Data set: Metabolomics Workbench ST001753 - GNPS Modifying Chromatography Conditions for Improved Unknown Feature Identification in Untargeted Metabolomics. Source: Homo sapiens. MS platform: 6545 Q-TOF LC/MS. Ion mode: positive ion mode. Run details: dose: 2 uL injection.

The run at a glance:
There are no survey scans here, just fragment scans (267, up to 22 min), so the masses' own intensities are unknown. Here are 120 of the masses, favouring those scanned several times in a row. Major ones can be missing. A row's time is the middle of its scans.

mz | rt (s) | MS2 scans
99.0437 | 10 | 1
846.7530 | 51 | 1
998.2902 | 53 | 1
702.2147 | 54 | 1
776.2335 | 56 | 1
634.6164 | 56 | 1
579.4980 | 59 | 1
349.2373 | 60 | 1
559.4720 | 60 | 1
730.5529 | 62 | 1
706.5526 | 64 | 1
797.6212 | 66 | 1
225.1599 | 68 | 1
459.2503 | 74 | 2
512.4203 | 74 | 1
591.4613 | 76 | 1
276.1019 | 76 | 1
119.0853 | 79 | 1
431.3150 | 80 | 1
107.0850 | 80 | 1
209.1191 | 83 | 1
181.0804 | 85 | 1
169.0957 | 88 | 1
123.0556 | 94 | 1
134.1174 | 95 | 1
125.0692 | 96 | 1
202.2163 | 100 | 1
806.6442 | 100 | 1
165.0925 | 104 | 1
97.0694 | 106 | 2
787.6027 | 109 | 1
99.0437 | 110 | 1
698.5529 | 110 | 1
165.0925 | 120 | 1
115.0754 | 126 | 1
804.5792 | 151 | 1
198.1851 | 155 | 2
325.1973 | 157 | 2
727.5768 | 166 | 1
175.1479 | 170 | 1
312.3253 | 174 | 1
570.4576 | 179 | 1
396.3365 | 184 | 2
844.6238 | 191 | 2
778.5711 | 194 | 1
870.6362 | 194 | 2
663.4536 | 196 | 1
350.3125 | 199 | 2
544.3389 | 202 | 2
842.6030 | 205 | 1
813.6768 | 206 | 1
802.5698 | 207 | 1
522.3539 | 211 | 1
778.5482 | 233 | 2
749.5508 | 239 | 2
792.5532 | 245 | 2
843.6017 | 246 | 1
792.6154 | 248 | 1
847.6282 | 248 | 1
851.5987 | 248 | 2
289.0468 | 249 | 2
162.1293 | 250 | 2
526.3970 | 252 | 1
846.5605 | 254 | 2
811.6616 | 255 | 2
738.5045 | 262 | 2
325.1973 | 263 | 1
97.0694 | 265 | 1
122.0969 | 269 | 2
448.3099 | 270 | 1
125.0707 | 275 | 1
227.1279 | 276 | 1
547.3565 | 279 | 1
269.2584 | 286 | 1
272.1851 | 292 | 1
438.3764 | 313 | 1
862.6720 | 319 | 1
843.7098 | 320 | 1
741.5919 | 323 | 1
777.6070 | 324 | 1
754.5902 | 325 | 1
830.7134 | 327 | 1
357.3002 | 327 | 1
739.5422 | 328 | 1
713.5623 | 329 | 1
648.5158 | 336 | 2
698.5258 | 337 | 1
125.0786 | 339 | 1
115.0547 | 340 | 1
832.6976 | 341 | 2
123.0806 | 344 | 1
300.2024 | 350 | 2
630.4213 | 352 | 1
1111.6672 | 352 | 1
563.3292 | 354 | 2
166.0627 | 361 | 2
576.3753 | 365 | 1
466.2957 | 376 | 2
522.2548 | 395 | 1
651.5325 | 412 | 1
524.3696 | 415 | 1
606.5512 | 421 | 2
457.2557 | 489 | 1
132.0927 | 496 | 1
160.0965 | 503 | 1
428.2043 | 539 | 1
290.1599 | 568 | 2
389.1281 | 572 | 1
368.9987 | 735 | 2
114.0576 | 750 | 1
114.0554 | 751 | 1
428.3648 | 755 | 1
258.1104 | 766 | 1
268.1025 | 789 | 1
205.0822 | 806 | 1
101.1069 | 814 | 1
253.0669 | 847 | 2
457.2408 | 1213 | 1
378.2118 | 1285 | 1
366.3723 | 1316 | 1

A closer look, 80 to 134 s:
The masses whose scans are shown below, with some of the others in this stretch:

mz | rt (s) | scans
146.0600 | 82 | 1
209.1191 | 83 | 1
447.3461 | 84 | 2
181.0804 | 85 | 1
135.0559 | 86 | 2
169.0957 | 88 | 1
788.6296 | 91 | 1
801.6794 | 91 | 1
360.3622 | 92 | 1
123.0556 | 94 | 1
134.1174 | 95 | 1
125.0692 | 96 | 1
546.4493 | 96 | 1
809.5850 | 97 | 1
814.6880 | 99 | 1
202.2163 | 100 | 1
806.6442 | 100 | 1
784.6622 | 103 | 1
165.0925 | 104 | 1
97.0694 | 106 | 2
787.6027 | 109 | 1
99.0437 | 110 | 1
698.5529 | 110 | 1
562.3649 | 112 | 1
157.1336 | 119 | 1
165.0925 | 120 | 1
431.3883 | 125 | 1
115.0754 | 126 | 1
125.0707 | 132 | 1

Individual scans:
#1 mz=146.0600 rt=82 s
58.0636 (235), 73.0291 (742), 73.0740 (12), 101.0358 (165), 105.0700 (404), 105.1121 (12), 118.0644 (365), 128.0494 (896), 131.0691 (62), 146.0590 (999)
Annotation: Ion formula C9H8NO+; adduct and structure open.

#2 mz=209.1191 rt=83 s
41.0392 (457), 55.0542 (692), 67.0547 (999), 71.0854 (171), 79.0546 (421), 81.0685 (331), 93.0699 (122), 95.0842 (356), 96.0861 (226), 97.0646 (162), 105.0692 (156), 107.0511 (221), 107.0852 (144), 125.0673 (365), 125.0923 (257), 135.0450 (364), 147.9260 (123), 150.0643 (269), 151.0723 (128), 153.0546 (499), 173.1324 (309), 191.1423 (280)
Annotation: Ion formula probably C12H17O3+. This spectrum alone may not be enough to confirm it. Confidence 0.69.
Assigned peaks:
m/z 41.0392 C3H5+ loss of C9H12O3
m/z 55.0542 C4H7+ loss of C8H10O3
m/z 67.0547 C5H7+ loss of C7H10O3
m/z 71.0854 C5H11+ loss of C7H6O3
m/z 79.0546 C6H7+ loss of C6H10O3
m/z 93.0699 C7H9+ loss of C5H8O3
m/z 95.0842 C7H11+ loss of C5H6O3
m/z 97.0646 C6H9O+ loss of C6H8O2
m/z 105.0692 C8H9+ loss of C4H8O3
m/z 107.0852 C8H11+ loss of C4H6O3
m/z 135.0450 C8H7O2+ loss of C4H10O
m/z 153.0546 C8H9O3+ loss of C4H8

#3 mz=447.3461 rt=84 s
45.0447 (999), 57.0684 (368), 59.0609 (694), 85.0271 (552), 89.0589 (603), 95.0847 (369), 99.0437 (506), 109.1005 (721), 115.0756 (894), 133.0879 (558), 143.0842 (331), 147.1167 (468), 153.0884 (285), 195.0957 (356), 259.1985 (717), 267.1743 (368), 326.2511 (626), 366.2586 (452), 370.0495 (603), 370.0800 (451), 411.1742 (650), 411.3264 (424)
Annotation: Ion formula probably C28H47O4+. Some main peaks are unassigned, so the spectrum may be mixed.

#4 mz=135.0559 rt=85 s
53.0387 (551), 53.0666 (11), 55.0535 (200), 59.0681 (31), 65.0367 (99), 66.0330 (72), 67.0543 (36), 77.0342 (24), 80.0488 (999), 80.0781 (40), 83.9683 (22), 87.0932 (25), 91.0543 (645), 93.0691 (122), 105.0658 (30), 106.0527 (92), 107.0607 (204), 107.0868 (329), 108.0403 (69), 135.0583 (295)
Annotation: Ion formula C7H7N2O+; adduct and structure open. Confidence 1.00.
Assigned peaks:
m/z 53.0387 C4H5+ loss of C3H2N2O
m/z 66.0330 C4H4N+ loss of C3H3NO
m/z 80.0488 C5H6N+ loss of C2HNO
m/z 107.0607 C6H7N2+ loss of CO

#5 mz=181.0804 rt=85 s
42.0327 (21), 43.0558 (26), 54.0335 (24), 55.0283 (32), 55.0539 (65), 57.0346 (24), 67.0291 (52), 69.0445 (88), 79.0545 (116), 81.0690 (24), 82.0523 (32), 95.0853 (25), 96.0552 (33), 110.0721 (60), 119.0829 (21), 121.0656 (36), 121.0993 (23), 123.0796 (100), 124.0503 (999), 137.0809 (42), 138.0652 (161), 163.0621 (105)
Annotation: Fragments with one fitting formula: 79.0545 C6H7+, 69.0445 C3H5N2+, 67.0291 C3H3N2+, 55.0539 C4H7+. No formula scored well. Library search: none.

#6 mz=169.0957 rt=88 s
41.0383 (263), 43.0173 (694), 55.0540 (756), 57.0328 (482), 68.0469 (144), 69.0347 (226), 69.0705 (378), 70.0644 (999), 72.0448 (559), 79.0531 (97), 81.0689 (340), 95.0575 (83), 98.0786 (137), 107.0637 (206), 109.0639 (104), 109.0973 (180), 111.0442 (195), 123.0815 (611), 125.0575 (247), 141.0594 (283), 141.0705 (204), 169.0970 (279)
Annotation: Fragments with one fitting formula: 72.0448 C3H6NO+, 70.0644 C4H8N+, 69.0705 C5H9+, 57.0328 C3H5O+, 55.0540 C4H7+, 43.0173 C2H3O+, 41.0383 C3H5+. No formula scored well. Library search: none.

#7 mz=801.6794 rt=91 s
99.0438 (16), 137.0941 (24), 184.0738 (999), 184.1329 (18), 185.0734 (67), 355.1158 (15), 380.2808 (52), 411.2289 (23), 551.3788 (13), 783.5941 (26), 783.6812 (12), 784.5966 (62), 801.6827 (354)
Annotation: Ion formula probably C46H94N2O6P+. Confidence 0.51.
Assigned peaks:
m/z 184.0738 C5H15NO4P+
m/z 801.6827 precursor

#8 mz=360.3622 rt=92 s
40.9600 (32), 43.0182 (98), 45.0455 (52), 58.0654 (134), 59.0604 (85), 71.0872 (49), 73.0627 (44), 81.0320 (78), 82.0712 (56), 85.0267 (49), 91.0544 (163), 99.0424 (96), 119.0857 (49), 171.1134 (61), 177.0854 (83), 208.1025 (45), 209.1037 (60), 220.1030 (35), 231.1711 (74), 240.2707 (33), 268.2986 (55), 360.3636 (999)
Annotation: Tentatively Cetalkonium, CCCCCCCCCCCCCCCC[N+](C)(C)Cc1ccccc1 or a related isomer (C25H46N, [M]+).

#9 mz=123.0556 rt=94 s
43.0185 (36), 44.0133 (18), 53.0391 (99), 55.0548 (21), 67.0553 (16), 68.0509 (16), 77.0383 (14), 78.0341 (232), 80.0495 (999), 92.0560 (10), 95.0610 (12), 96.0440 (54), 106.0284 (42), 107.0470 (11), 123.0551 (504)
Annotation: [M+H]+ of Nicotinamide (C6H6N2O); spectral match. N=C(O)c1cccnc1. (Organoheterocyclic compounds / Pyridines and derivatives).
Assigned peaks:
m/z 53.0391 C4H5+ loss of C2H2N2O
m/z 78.0341 C5H4N+ loss of CH3NO
m/z 80.0495 C5H6N+ loss of HNCO
m/z 96.0440 C5H6NO+ loss of HCN
m/z 106.0284 C6H4NO+ loss of NH3
m/z 123.0551 precursor

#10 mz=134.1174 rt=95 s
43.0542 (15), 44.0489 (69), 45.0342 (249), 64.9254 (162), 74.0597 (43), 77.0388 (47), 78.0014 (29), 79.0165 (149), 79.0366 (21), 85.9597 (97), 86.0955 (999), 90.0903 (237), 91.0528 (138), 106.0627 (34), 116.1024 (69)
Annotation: Likely formula C6H15NO2 ([M+H]+, ion C6H16NO2+). Confidence 0.86.
Assigned peaks:
m/z 44.0489 C2H6N+ loss of C4H10O2
m/z 45.0342 C2H5O+ loss of C4H11NO
m/z 74.0597 C3H8NO+ loss of C3H8O
m/z 86.0955 C5H12N+ loss of CH4O2
m/z 90.0903 C4H12NO+ loss of C2H4O

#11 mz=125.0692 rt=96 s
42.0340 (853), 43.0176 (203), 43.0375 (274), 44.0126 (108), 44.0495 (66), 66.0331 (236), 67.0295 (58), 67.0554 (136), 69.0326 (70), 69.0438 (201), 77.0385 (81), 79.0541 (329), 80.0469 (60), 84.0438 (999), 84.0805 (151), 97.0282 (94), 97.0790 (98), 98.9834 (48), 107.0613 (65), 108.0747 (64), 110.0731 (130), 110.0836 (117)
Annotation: Fragments with one fitting formula: 84.0438 C4H6NO+, 79.0541 C6H7+, 77.0385 C6H5+, 69.0438 C3H5N2+, 67.0295 C3H3N2+, 44.0495 C2H6N+, 43.0176 C2H3O+, 42.0340 C2H4N+. No formula scored well. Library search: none.

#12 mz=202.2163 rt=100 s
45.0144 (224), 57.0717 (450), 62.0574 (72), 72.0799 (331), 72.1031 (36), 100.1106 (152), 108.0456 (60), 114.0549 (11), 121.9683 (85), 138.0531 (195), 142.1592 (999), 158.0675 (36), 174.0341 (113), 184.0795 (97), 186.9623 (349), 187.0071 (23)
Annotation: Likely formula C12H27NO ([M+H]+, ion C12H28NO+).

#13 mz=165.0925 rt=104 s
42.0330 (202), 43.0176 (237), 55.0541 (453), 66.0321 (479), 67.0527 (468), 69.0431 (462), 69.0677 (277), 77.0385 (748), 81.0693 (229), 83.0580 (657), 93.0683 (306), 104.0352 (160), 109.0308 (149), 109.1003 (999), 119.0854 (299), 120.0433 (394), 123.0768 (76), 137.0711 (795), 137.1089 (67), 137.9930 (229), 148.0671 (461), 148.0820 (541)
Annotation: Losses from the precursor: C4H8 to 109.0308. Fragments with one fitting formula: 119.0854 C9H11+, 77.0385 C6H5+, 55.0541 C4H7+, 43.0176 C2H3O+. No formula scored well. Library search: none.

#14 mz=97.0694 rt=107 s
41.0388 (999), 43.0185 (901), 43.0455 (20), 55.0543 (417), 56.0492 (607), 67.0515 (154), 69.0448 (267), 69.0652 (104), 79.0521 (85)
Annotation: No formula scored well. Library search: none.

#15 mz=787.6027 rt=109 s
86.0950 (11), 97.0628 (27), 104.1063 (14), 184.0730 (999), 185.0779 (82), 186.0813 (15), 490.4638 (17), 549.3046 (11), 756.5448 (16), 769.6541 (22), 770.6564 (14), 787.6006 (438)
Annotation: Ion formula probably C44H85NO8P+. The selected precursor is its M+1 isotope peak. Confidence 0.67.

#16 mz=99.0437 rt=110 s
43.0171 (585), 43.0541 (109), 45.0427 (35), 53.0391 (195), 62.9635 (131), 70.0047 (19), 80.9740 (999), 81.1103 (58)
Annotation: Likely formula C5H6O2 ([M+H]+, ion C5H7O2+). Some main peaks are unassigned, so the spectrum may be mixed.

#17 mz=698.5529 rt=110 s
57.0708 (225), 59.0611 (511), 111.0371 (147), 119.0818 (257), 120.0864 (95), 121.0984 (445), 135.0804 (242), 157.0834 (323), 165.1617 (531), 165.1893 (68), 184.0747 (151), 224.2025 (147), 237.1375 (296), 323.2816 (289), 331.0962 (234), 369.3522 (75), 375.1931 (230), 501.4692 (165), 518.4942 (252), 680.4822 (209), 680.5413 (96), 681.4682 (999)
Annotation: Fragments with one fitting formula: 59.0611 C2H7N2+, 57.0708 C4H9+. No formula scored well. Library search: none.

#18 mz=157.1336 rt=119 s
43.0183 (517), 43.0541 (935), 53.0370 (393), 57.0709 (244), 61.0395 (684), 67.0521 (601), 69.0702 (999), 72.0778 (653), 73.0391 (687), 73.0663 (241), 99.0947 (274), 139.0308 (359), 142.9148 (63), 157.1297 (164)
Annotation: Likely formula C8H16N2O ([M+H]+, ion C8H17N2O+). Confidence 0.91.
Chance of each structure for C8H16N2O [M+H]+:
3-ethyl-4-methylpyrrolidine-1-carboxamide, CCC1CN(C(N)=O)CC1C, p=0.13
5-(2-methylbutyl)-4,5-dihydro-1,3-oxazol-2-amine, CCC(C)CC1CN=C(N)O1, p=0.09
(2,2,3,3-tetramethylcyclopropyl)urea, CC1(C)C(NC(N)=O)C1(C)C, p=0.09
other, p=0.69
Assigned peaks:
m/z 43.0183 C2H3O+ loss of C6H14N2
m/z 43.0541 C3H7+ loss of C5H10N2O
m/z 57.0709 C4H9+ loss of C4H8N2O
m/z 69.0702 C5H9+ loss of C3H8N2O
m/z 73.0391 C2H5N2O+ loss of C6H12

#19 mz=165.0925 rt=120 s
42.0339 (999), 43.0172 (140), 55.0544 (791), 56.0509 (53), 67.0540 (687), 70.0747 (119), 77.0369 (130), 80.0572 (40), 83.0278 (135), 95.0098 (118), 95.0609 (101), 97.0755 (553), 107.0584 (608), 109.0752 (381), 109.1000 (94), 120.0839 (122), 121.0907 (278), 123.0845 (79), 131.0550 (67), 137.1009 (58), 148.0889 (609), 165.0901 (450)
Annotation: Ion formula probably C10H13O2+. This spectrum alone may not be enough to confirm it. Some main peaks are unassigned, so the spectrum may be mixed.

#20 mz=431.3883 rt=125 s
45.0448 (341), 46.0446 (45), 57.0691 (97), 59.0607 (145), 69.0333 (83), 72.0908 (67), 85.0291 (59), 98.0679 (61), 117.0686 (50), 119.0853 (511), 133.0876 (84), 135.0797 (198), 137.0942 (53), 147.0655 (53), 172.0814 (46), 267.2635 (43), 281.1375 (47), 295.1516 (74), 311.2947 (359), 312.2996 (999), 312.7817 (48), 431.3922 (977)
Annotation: Formula candidates: C29H51O2+ 0.83. The first would be C29H50O2 as [M+H]+. Assuming C29H51O2+: assigned ions: 311.2947 C20H39O2+, 135.0797 C9H11O+, 119.0853 C9H11+, 117.0686 C9H9+, 85.0291 C4H5O2+, 69.0333 C4H5O+, 57.0691 C4H9+. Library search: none.

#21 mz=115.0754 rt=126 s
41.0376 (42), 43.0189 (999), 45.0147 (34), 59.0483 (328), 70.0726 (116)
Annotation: Likely formula C6H10O2 ([M+H]+, ion C6H11O2+). Confidence 0.87.
Assigned peaks:
m/z 41.0376 C3H5+ loss of C3H6O2
m/z 43.0189 C2H3O+ loss of C4H8O
m/z 59.0483 C3H7O+ loss of C3H4O

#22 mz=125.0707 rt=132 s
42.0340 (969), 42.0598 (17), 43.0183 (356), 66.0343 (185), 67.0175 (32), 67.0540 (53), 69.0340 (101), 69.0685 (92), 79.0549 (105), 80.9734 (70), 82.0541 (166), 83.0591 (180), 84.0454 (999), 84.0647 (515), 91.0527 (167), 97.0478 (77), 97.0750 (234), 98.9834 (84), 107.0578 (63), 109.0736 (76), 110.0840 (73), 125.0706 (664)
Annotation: Ion formula probably C6H9N2O+. Another ion of the same compound would help confirm this. Confidence 0.61.
Assigned peaks:
m/z 42.0340 C2H4N+ loss of C4H5NO
m/z 43.0183 C2H3O+ loss of C4H6N2
m/z 66.0343 C4H4N+ loss of C2H5NO
m/z 67.0540 C5H7+ loss of CH2N2O
m/z 69.0340 C4H5O+ loss of C2H4N2
m/z 83.0591 C4H7N2+ loss of C2H2O
m/z 84.0454 C4H6NO+ loss of C2H3N
m/z 97.0750 C5H9N2+ loss of CO
m/z 125.0706 precursor

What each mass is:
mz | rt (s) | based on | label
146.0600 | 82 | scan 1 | probably C9H8NO+
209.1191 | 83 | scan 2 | tentatively C12H17O3+
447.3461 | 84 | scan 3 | tentatively C28H47O4+ (the spectrum may be mixed)
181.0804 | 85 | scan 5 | unknown
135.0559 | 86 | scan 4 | C7H7N2O+
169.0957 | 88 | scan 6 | unknown
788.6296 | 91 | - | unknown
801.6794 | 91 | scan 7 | tentatively C46H94N2O6P+
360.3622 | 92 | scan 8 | tentatively Cetalkonium or an isomer, C25H46N [M]+, usually a lab contaminant
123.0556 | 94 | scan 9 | putatively Nicotinamide, C6H6N2O [M+H]+
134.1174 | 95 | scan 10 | probably C6H15NO2 [M+H]+
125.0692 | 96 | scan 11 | unknown
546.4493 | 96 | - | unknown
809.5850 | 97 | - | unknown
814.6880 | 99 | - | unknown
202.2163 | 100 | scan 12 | probably C12H27NO [M+H]+
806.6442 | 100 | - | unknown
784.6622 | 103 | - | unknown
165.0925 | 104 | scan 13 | unknown
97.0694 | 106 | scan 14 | unknown
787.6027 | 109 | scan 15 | perhaps an isotope peak of C44H85NO8P+
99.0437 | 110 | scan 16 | probably C5H6O2 [M+H]+ (the spectrum may be mixed)
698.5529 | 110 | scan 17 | unknown
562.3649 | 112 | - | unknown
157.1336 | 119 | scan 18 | probably C8H16N2O [M+H]+
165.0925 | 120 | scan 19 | tentatively C10H13O2+ (the spectrum may be mixed)
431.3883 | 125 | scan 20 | unknown
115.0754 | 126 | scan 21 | probably C6H10O2 [M+H]+
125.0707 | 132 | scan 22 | tentatively C6H9N2O+